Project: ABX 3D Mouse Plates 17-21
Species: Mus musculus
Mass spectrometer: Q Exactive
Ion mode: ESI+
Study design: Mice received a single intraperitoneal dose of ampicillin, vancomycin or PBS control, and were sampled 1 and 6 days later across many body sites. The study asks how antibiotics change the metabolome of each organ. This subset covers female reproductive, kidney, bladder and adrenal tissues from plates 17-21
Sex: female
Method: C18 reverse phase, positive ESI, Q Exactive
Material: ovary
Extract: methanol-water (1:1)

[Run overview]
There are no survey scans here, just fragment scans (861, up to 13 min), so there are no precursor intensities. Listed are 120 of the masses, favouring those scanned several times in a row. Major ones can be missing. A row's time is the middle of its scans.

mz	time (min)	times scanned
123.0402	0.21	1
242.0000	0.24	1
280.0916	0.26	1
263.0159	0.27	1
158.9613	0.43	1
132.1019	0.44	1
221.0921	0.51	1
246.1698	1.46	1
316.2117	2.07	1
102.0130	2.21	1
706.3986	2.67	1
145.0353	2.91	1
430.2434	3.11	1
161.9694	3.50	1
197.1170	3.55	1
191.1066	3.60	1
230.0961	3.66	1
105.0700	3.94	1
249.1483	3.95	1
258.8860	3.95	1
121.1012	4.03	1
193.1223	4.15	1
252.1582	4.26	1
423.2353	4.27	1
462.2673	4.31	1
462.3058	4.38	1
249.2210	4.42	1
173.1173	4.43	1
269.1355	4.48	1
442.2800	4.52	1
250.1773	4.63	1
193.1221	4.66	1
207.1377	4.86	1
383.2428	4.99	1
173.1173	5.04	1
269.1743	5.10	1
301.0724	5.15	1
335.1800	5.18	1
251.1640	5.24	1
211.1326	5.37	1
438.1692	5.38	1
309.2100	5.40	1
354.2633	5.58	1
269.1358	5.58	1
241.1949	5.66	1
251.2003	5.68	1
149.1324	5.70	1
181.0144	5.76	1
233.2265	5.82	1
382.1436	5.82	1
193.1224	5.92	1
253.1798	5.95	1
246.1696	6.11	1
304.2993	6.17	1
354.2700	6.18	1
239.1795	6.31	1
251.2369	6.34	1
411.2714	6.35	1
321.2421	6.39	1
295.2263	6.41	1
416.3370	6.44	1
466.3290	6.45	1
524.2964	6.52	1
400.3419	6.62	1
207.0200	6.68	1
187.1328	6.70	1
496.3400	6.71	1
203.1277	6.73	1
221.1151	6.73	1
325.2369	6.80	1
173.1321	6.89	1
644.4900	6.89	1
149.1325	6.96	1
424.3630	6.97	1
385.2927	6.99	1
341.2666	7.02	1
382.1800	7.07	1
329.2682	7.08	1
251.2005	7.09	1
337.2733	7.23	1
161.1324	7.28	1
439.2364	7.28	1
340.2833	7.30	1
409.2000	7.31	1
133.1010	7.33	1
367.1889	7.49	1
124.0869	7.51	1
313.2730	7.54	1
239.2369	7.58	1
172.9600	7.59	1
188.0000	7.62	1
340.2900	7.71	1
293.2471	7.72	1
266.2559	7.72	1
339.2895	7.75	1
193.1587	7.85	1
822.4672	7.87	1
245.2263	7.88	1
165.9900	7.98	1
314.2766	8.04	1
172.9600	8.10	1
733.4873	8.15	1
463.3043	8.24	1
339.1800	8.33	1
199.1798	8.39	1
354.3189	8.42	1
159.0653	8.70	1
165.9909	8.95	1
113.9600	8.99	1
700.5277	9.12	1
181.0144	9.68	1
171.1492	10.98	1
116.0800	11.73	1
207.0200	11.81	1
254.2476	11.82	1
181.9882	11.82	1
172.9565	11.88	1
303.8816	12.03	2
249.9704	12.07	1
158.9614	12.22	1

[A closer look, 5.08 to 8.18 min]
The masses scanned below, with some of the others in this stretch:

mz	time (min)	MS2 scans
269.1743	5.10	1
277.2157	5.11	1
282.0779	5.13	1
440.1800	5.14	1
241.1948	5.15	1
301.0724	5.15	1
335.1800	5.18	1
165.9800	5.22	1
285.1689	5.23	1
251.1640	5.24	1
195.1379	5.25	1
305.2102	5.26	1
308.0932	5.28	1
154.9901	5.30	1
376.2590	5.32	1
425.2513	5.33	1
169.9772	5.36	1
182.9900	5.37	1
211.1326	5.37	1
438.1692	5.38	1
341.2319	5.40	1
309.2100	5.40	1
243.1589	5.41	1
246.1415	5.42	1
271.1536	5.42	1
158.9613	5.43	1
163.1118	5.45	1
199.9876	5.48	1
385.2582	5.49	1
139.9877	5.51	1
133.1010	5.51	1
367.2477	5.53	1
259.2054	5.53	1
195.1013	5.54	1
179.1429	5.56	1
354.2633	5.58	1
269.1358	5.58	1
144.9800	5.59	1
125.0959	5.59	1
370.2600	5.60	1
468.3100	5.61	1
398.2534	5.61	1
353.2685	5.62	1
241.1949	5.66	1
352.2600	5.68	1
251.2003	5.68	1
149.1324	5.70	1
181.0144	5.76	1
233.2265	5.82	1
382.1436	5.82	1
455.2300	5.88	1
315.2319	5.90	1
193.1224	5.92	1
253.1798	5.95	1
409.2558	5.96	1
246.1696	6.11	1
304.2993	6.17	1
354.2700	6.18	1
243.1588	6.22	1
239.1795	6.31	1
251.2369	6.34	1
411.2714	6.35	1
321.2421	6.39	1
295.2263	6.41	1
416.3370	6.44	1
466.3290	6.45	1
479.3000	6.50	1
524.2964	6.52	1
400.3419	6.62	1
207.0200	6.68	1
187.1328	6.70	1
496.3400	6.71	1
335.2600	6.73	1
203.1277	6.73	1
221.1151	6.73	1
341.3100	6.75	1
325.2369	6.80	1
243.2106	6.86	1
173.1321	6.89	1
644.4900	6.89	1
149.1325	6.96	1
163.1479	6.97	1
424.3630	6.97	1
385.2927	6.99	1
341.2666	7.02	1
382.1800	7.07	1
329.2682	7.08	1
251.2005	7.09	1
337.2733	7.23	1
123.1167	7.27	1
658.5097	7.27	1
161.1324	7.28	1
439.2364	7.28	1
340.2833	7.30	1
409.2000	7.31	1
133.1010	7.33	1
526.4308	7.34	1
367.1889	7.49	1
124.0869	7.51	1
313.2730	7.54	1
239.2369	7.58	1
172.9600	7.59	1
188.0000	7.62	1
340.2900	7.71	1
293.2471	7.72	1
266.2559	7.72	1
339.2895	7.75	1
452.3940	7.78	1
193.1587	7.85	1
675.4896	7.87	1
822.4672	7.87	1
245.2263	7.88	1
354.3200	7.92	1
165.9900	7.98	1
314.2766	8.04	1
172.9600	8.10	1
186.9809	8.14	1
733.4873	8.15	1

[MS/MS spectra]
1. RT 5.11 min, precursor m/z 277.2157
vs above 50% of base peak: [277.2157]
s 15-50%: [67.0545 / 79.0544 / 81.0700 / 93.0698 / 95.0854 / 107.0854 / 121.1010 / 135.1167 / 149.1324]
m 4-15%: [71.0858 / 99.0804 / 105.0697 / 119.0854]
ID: Peaks explained: 107.0854 C8H11+, 93.0698 C7H9+. Ion formula C18H29O2+; adduct and structure open. (p = 1.00)

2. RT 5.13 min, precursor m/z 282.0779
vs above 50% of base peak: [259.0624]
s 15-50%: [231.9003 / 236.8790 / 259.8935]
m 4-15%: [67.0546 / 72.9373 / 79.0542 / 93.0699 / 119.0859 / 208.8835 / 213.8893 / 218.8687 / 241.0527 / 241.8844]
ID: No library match. Formula: undetermined. Fragments with one fitting formula: 119.0859 C9H11+, 93.0699 C7H9+, 79.0542 C6H7+, 67.0546 C5H7+.

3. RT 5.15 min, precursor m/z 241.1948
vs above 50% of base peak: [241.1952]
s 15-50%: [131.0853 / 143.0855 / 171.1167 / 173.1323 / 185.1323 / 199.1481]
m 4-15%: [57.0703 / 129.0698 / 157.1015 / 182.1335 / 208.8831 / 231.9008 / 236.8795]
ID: Ion formula C18H25+; adduct and structure open. (p = 0.99)

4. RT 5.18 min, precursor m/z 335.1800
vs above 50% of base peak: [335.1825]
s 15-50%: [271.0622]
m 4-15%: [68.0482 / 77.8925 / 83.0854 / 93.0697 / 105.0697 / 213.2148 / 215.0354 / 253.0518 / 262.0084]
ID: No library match. Formula: undetermined. Fragments with one fitting formula: 105.0697 C8H9+, 93.0697 C7H9+, 83.0854 C6H11+.

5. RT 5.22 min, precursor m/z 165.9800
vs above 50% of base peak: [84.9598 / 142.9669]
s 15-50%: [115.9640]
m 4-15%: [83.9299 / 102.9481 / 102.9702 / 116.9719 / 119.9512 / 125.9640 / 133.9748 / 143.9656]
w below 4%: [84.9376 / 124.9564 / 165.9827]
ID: Likely inorganic or metal-containing ion. (p = 0.80)

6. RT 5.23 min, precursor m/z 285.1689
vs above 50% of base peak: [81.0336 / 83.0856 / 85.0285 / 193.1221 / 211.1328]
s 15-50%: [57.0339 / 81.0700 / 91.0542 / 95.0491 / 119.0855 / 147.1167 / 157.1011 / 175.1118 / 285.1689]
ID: Ion C15H25O5+, likely [M+H]+ of C15H24O5; structure open. (p = 0.73). Class: Fatty Acyls.
Ranked candidates for C15H24O5 [M+H]+: 0.11 O=C(CCCCCCCc1ccco1)OCC(O)CO (in silico) | 0.10 CCC=CCC1C(=O)CCC1CC(=O)OCC(O)CO | 0.79 none of these

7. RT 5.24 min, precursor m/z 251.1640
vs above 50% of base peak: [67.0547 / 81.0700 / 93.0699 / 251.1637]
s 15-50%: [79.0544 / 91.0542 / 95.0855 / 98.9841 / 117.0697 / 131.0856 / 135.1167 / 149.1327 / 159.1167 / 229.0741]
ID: Assigned ions: 159.1167 C12H15+, 93.0699 C7H9+, 81.0700 C6H9+, 67.0547 C5H7+. Ion formula C15H23O3+; adduct and structure open. (p = 1.00)

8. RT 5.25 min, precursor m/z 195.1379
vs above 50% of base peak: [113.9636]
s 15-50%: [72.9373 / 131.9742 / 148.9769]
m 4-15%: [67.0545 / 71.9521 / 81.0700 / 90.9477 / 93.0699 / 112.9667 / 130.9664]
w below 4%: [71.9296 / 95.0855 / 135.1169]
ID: Ion C12H19O2+, likely [M+H]+ of C12H18O2; structure open. Some main peaks are unassigned, so the spectrum may be mixed.

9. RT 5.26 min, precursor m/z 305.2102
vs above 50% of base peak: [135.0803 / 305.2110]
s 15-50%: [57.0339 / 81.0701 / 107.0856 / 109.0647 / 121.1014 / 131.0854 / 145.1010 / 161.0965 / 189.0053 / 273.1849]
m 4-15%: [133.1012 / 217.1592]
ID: Fragments: 273.1849 C18H25O2+, 135.0803 C9H11O+, 131.0854 C10H11+, 109.0647 C7H9O+, 107.0856 C8H11+, 81.0701 C6H9+. Ion formula C19H29O3+; adduct and structure open. (p = 0.95)

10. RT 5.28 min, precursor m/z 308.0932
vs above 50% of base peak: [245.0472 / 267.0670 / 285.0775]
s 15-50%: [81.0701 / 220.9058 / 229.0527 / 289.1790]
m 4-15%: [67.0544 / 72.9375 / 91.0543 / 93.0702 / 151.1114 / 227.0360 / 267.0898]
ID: Probably not a sample metabolite as such: iron adduct ion, FeC14H22NO3+. (p = 0.56)

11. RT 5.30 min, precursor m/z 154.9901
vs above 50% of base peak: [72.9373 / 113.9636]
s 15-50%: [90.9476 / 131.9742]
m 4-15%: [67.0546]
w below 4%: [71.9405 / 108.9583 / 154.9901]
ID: Likely inorganic or metal-containing ion. (p = 0.80)

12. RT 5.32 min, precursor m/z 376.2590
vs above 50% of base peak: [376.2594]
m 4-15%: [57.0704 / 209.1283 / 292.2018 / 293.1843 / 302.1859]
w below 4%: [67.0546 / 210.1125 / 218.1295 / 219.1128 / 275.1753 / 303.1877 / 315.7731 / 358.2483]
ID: Likely CC(C)(C)C(=O)Nc1cc(NC(=O)C(C)(C)C)cc(NC(=O)C(C)(C)C)c1 (C21H33N3O3, [M+H]+). (p = 0.76). Class: Benzene and substituted derivatives.
Ranked candidates for C21H33N3O3 [M+H]+: 0.76 CC(C)(C)C(=O)Nc1cc(NC(=O)C(C)(C)C)cc(NC(=O)C(C)(C)C)c1 | 0.24 none of these

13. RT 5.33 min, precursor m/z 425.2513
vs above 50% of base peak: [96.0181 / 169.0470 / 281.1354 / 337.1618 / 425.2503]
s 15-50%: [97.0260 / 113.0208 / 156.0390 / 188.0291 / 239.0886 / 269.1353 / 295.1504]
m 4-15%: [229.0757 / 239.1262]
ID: Ion C21H38NaO7+, likely [M+Na]+ of C21H38O7; structure open. (p = 0.93)

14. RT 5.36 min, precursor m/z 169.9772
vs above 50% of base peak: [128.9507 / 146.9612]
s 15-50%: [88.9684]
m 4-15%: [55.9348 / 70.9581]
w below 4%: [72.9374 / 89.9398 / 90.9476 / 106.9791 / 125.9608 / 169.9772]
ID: Likely inorganic or metal-containing ion. (p = 0.80)

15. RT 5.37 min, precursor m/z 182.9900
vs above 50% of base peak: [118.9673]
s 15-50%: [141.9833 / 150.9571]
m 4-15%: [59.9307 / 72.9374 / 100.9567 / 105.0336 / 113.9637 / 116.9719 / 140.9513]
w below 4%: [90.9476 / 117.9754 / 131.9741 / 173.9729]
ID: Likely inorganic or metal-containing ion. (p = 0.80)

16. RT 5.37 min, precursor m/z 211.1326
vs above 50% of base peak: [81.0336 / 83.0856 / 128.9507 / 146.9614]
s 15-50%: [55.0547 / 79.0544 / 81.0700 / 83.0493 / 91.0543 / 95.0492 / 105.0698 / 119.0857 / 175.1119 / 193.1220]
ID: Ion C12H19O3+, likely [M+H]+ of C12H18O3; structure open. (p = 0.93).
Ranked candidates for C12H18O3 [M+H]+: 0.44 2-furan-octanoic acid, O=C(O)CCCCCCCc1ccco1 | 0.56 none of these

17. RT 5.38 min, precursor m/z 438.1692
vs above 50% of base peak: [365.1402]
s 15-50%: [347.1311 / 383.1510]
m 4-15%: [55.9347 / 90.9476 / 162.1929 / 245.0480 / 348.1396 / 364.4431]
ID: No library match. Tentative formulas, best first: C20H28N3O6S+ 0.66. The first would be C20H27N3O6S as [M+H]+.

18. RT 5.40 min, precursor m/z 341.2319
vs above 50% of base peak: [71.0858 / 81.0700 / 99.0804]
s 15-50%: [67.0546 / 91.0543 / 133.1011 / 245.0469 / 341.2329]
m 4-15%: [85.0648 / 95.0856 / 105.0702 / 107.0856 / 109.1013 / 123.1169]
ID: Ion formula C19H33O5+; adduct and structure open. Another ion of the same compound would help confirm this. (p = 0.97)

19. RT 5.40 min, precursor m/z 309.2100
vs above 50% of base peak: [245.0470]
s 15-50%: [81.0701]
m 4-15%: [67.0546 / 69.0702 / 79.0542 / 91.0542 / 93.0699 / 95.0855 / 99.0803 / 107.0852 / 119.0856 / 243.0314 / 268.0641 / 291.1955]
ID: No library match. Formula: undetermined. Fragments with one fitting formula: 119.0856 C9H11+, 107.0852 C8H11+, 95.0855 C7H11+, 93.0699 C7H9+, 81.0701 C6H9+.

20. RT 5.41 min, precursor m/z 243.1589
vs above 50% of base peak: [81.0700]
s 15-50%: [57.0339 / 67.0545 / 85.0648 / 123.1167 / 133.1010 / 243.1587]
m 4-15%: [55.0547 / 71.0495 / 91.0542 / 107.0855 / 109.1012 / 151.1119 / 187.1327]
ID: Ion formula C13H23O4+; adduct and structure open. (p = 1.00).
Ranked candidates for C13H22O4 [M+H]+: 0.08 O=C(CCCCCCCC1CO1)OCC1CO1 (in silico) | 0.92 none of these

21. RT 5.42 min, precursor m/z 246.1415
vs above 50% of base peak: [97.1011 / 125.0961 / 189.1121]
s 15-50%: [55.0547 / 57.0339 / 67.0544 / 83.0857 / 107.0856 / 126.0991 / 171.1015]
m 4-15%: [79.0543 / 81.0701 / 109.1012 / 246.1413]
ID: Ion formula probably C12H21O5+. The selected precursor is its M+1 isotope peak. (p = 0.88)

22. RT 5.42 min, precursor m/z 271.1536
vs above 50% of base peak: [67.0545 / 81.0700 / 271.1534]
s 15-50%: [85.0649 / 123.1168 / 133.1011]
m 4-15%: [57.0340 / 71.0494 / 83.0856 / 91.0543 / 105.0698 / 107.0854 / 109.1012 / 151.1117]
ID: Ion formula probably C14H23O5+. (p = 0.74)

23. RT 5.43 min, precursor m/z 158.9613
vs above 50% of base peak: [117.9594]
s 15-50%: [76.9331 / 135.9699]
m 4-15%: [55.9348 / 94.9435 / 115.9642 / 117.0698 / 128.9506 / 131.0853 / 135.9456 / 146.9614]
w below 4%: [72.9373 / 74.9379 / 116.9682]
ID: Likely inorganic or metal-containing ion. (p = 0.80)

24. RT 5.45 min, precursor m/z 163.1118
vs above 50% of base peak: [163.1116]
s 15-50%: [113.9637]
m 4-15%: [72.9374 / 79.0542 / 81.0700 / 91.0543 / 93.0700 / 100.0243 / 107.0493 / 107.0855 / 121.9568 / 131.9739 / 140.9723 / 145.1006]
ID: Ion formula probably C11H15O+.

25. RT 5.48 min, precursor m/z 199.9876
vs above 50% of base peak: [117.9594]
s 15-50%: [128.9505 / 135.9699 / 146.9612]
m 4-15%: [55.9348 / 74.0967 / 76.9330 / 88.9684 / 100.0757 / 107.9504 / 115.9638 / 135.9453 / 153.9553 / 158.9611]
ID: Likely inorganic or metal-containing ion. (p = 0.80)

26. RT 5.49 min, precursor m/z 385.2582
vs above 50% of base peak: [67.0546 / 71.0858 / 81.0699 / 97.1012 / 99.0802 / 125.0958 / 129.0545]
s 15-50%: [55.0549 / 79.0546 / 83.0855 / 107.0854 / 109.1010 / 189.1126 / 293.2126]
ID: Ion formula probably C21H37O6+. (p = 0.89)

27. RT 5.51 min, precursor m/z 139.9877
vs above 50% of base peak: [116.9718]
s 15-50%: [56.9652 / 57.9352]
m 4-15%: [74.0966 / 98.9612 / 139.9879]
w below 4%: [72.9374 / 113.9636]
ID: Likely inorganic or metal-containing ion. (p = 0.80)

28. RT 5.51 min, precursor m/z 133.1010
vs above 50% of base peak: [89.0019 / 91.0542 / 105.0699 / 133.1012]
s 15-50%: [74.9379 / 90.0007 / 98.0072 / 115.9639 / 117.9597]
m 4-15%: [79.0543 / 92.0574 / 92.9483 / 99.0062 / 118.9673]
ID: Assigned ions: 105.0699 C8H9+, 91.0542 C7H7+, 79.0543 C6H7+. Ion formula C10H13+; adduct and structure open.

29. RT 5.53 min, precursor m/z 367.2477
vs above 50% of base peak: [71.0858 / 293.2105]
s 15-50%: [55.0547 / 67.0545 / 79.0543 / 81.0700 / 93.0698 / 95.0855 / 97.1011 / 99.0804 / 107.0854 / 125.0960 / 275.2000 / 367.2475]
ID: Assigned product ions: 293.2105 C18H29O3+, 99.0804 C6H11O+, 71.0858 C5H11+. Ion formula C21H35O5+; adduct and structure open. (p = 0.96)

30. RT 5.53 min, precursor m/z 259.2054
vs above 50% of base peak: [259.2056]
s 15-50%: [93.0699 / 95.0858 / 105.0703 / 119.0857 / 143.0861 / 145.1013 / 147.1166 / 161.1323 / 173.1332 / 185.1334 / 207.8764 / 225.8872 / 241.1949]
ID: Fragment formulas: 241.1949 C18H25+, 161.1323 C12H17+, 145.1013 C11H13+, 105.0703 C8H9+. Ion formula C18H27O+; adduct and structure open. (p = 1.00) Class: Fatty Acyls.

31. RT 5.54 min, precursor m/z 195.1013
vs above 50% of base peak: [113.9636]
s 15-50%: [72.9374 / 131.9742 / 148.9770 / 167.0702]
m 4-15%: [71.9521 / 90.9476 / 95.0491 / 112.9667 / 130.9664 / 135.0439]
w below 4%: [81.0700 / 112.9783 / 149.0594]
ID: Ion C11H15O3+, likely [M+H]+ of C11H14O3; structure open. Some main peaks are unassigned, so the spectrum may be mixed.

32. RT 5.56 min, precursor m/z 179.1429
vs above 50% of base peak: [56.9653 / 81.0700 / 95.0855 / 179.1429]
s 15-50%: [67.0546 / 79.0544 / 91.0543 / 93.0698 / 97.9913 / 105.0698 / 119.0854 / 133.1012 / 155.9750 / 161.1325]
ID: Ion formula C12H19O+; adduct and structure open. (p = 0.99)

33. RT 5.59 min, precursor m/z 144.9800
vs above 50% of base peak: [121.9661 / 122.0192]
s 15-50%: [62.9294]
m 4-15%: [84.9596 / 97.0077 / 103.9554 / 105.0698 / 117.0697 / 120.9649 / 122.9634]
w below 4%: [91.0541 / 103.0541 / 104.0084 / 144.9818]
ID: Likely inorganic or metal-containing ion. (p = 0.80)

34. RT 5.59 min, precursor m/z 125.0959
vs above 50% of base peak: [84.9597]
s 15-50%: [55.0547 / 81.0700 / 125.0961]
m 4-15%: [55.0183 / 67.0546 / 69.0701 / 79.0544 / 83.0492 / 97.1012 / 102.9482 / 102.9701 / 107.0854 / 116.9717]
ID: Ion formula C8H13O+; adduct and structure open. Some main peaks are unassigned, so the spectrum may be mixed.

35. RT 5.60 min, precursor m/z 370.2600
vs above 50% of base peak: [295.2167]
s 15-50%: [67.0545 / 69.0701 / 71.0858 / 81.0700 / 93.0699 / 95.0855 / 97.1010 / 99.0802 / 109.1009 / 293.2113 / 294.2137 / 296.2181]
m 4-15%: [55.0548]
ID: Fragment formulas: 293.2113 C18H29O3+, 99.0802 C6H11O+, 95.0855 C7H11+, 81.0700 C6H9+, 71.0858 C5H11+, 67.0545 C5H7+. Ion formula probably C20H36NO5+. (p = 0.70)

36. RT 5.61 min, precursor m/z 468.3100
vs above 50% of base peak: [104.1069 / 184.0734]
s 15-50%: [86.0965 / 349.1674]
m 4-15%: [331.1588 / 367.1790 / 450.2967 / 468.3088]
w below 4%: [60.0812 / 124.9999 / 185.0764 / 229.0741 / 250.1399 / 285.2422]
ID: Assigned product ions: 450.2967 C22H45NO6P+, 184.0734 C5H15NO4P+, 104.1069 C5H14NO+, 86.0965 C5H12N+. Level 3: LPC 14:0 | C22H46NO7P | [M+H]+.

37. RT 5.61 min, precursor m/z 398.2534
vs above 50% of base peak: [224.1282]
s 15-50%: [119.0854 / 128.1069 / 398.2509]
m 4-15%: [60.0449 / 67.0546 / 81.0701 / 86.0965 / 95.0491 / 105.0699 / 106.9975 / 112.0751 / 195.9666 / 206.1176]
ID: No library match. Tentative formulas, best first: C21H36NO6+ 0.78. Fragments with one fitting formula: 128.1069 C7H14NO+, 119.0854 C9H11+, 105.0699 C8H9+, 81.0701 C6H9+, 60.0449 C2H6NO+.

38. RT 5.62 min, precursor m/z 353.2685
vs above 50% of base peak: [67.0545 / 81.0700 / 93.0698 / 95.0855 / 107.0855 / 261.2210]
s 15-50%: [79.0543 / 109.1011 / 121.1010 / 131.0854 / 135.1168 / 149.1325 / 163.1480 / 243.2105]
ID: A weak lead: MG 18:3, C21H36O4, [M+H]+. (p = 0.57)

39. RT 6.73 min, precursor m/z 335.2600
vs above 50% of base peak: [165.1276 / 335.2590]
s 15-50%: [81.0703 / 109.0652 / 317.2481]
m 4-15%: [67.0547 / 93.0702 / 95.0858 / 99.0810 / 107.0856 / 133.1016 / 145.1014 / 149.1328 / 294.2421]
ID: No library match. Formula: undetermined. Fragments with one fitting formula: 165.1276 C11H17O+, 149.1328 C11H17+, 109.0652 C7H9O+, 81.0703 C6H9+, 67.0547 C5H7+.

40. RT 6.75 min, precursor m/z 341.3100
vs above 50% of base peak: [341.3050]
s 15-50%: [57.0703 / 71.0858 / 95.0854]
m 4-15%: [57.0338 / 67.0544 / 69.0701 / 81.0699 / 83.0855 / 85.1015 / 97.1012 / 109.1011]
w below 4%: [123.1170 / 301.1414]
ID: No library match. Formula: undetermined. Fragments with one fitting formula: 95.0854 C7H11+, 85.1015 C6H13+, 83.0855 C6H11+, 71.0858 C5H11+, 57.0703 C4H9+.

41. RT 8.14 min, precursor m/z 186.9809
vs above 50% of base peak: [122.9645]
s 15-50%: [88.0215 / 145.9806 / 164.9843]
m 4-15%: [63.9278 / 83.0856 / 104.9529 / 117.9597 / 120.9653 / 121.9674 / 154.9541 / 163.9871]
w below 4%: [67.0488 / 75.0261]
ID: Likely inorganic or metal-containing ion. (p = 0.80)

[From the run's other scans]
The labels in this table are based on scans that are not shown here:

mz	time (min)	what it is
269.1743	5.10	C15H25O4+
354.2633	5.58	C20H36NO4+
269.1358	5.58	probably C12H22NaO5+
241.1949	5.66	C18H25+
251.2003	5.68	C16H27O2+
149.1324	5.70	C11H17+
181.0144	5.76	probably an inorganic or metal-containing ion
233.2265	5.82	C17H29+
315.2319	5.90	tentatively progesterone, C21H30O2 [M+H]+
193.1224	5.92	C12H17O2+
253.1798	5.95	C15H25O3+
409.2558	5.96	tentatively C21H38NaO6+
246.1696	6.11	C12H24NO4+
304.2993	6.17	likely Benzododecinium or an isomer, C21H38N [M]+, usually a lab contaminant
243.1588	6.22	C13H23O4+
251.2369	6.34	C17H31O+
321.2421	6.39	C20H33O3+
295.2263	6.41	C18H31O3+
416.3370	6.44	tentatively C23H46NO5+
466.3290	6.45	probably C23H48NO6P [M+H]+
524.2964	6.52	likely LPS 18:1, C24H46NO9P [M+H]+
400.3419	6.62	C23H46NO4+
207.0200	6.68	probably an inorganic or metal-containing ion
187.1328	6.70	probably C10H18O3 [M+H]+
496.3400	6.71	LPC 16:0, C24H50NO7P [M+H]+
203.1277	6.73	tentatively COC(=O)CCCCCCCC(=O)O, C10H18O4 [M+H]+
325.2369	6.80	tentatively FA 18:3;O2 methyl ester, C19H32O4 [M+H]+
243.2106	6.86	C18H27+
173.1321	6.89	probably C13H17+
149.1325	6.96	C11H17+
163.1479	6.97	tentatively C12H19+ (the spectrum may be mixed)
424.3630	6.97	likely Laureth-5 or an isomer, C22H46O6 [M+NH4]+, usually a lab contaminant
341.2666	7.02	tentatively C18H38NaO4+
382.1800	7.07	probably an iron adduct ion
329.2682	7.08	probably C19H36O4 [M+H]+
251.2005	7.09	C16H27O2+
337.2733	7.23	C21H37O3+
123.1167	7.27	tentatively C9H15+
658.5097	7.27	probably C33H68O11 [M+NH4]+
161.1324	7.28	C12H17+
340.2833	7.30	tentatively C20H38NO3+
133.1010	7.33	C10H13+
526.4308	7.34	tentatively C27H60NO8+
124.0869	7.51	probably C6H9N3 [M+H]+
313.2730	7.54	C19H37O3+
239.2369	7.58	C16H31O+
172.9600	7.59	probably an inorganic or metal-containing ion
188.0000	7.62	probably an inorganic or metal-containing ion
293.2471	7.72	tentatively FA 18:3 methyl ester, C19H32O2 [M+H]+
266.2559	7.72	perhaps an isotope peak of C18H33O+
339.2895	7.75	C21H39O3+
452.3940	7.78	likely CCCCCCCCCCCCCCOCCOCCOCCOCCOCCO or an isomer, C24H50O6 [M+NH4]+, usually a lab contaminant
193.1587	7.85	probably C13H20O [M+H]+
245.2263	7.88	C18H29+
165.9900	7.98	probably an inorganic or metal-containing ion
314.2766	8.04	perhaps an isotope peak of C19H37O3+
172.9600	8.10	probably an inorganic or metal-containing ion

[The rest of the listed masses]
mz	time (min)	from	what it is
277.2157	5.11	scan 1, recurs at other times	C18H29O2+ (perhaps background, or a peak's tail)
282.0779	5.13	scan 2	unassigned
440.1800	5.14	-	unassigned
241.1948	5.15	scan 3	C18H25+
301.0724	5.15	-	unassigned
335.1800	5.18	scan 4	unassigned
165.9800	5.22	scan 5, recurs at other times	probably an inorganic or metal-containing ion (perhaps background, or a peak's tail)
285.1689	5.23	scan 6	probably C15H24O5 [M+H]+
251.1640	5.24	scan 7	C15H23O3+
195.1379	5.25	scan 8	probably C12H18O2 [M+H]+ (the spectrum may be mixed)
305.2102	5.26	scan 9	C19H29O3+
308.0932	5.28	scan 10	probably an iron adduct ion
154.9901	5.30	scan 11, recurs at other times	probably an inorganic or metal-containing ion (perhaps background, or a peak's tail)
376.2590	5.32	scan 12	likely CC(C)(C)C(=O)Nc1cc(NC(=O)C(C)(C)C)cc(NC(=O)C(C)(C)C)c1, C21H33N3O3 [M+H]+, usually a lab contaminant
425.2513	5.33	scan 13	probably C21H38O7 [M+Na]+
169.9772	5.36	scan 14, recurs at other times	probably an inorganic or metal-containing ion (perhaps background, or a peak's tail)
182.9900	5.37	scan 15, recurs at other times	probably an inorganic or metal-containing ion (perhaps background, or a peak's tail)
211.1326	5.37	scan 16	probably C12H18O3 [M+H]+
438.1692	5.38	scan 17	unassigned
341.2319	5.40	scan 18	probably C19H33O5+
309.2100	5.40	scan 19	unassigned
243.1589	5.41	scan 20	C13H23O4+
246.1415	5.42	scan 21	perhaps an isotope peak of C12H21O5+
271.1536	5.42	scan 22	tentatively C14H23O5+
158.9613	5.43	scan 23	probably an inorganic or metal-containing ion
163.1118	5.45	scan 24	tentatively C11H15O+
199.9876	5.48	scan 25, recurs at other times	probably an inorganic or metal-containing ion (perhaps background, or a peak's tail)
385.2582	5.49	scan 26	tentatively C21H37O6+
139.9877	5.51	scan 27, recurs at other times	probably an inorganic or metal-containing ion (perhaps background, or a peak's tail)
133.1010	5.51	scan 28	probably C10H13+
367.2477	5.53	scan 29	C21H35O5+
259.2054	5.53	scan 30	C18H27O+
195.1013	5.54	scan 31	probably C11H14O3 [M+H]+ (the spectrum may be mixed)
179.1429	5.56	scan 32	C12H19O+
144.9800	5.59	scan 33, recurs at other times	probably an inorganic or metal-containing ion (perhaps background, or a peak's tail)
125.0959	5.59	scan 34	probably C8H13O+ (the spectrum may be mixed)
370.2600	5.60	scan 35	tentatively C20H36NO5+
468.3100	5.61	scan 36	LPC 14:0, C22H46NO7P [M+H]+
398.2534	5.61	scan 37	unassigned
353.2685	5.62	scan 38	tentatively MG 18:3, C21H36O4 [M+H]+
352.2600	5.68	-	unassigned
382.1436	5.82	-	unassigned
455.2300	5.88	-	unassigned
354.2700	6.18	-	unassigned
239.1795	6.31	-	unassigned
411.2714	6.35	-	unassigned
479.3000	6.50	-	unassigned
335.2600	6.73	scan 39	unassigned
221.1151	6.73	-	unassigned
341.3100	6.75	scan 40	unassigned
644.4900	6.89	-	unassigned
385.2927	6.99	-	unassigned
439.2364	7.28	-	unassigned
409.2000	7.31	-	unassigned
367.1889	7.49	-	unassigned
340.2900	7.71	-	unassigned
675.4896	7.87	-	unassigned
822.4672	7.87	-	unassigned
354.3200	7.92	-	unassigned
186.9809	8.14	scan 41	probably an inorganic or metal-containing ion
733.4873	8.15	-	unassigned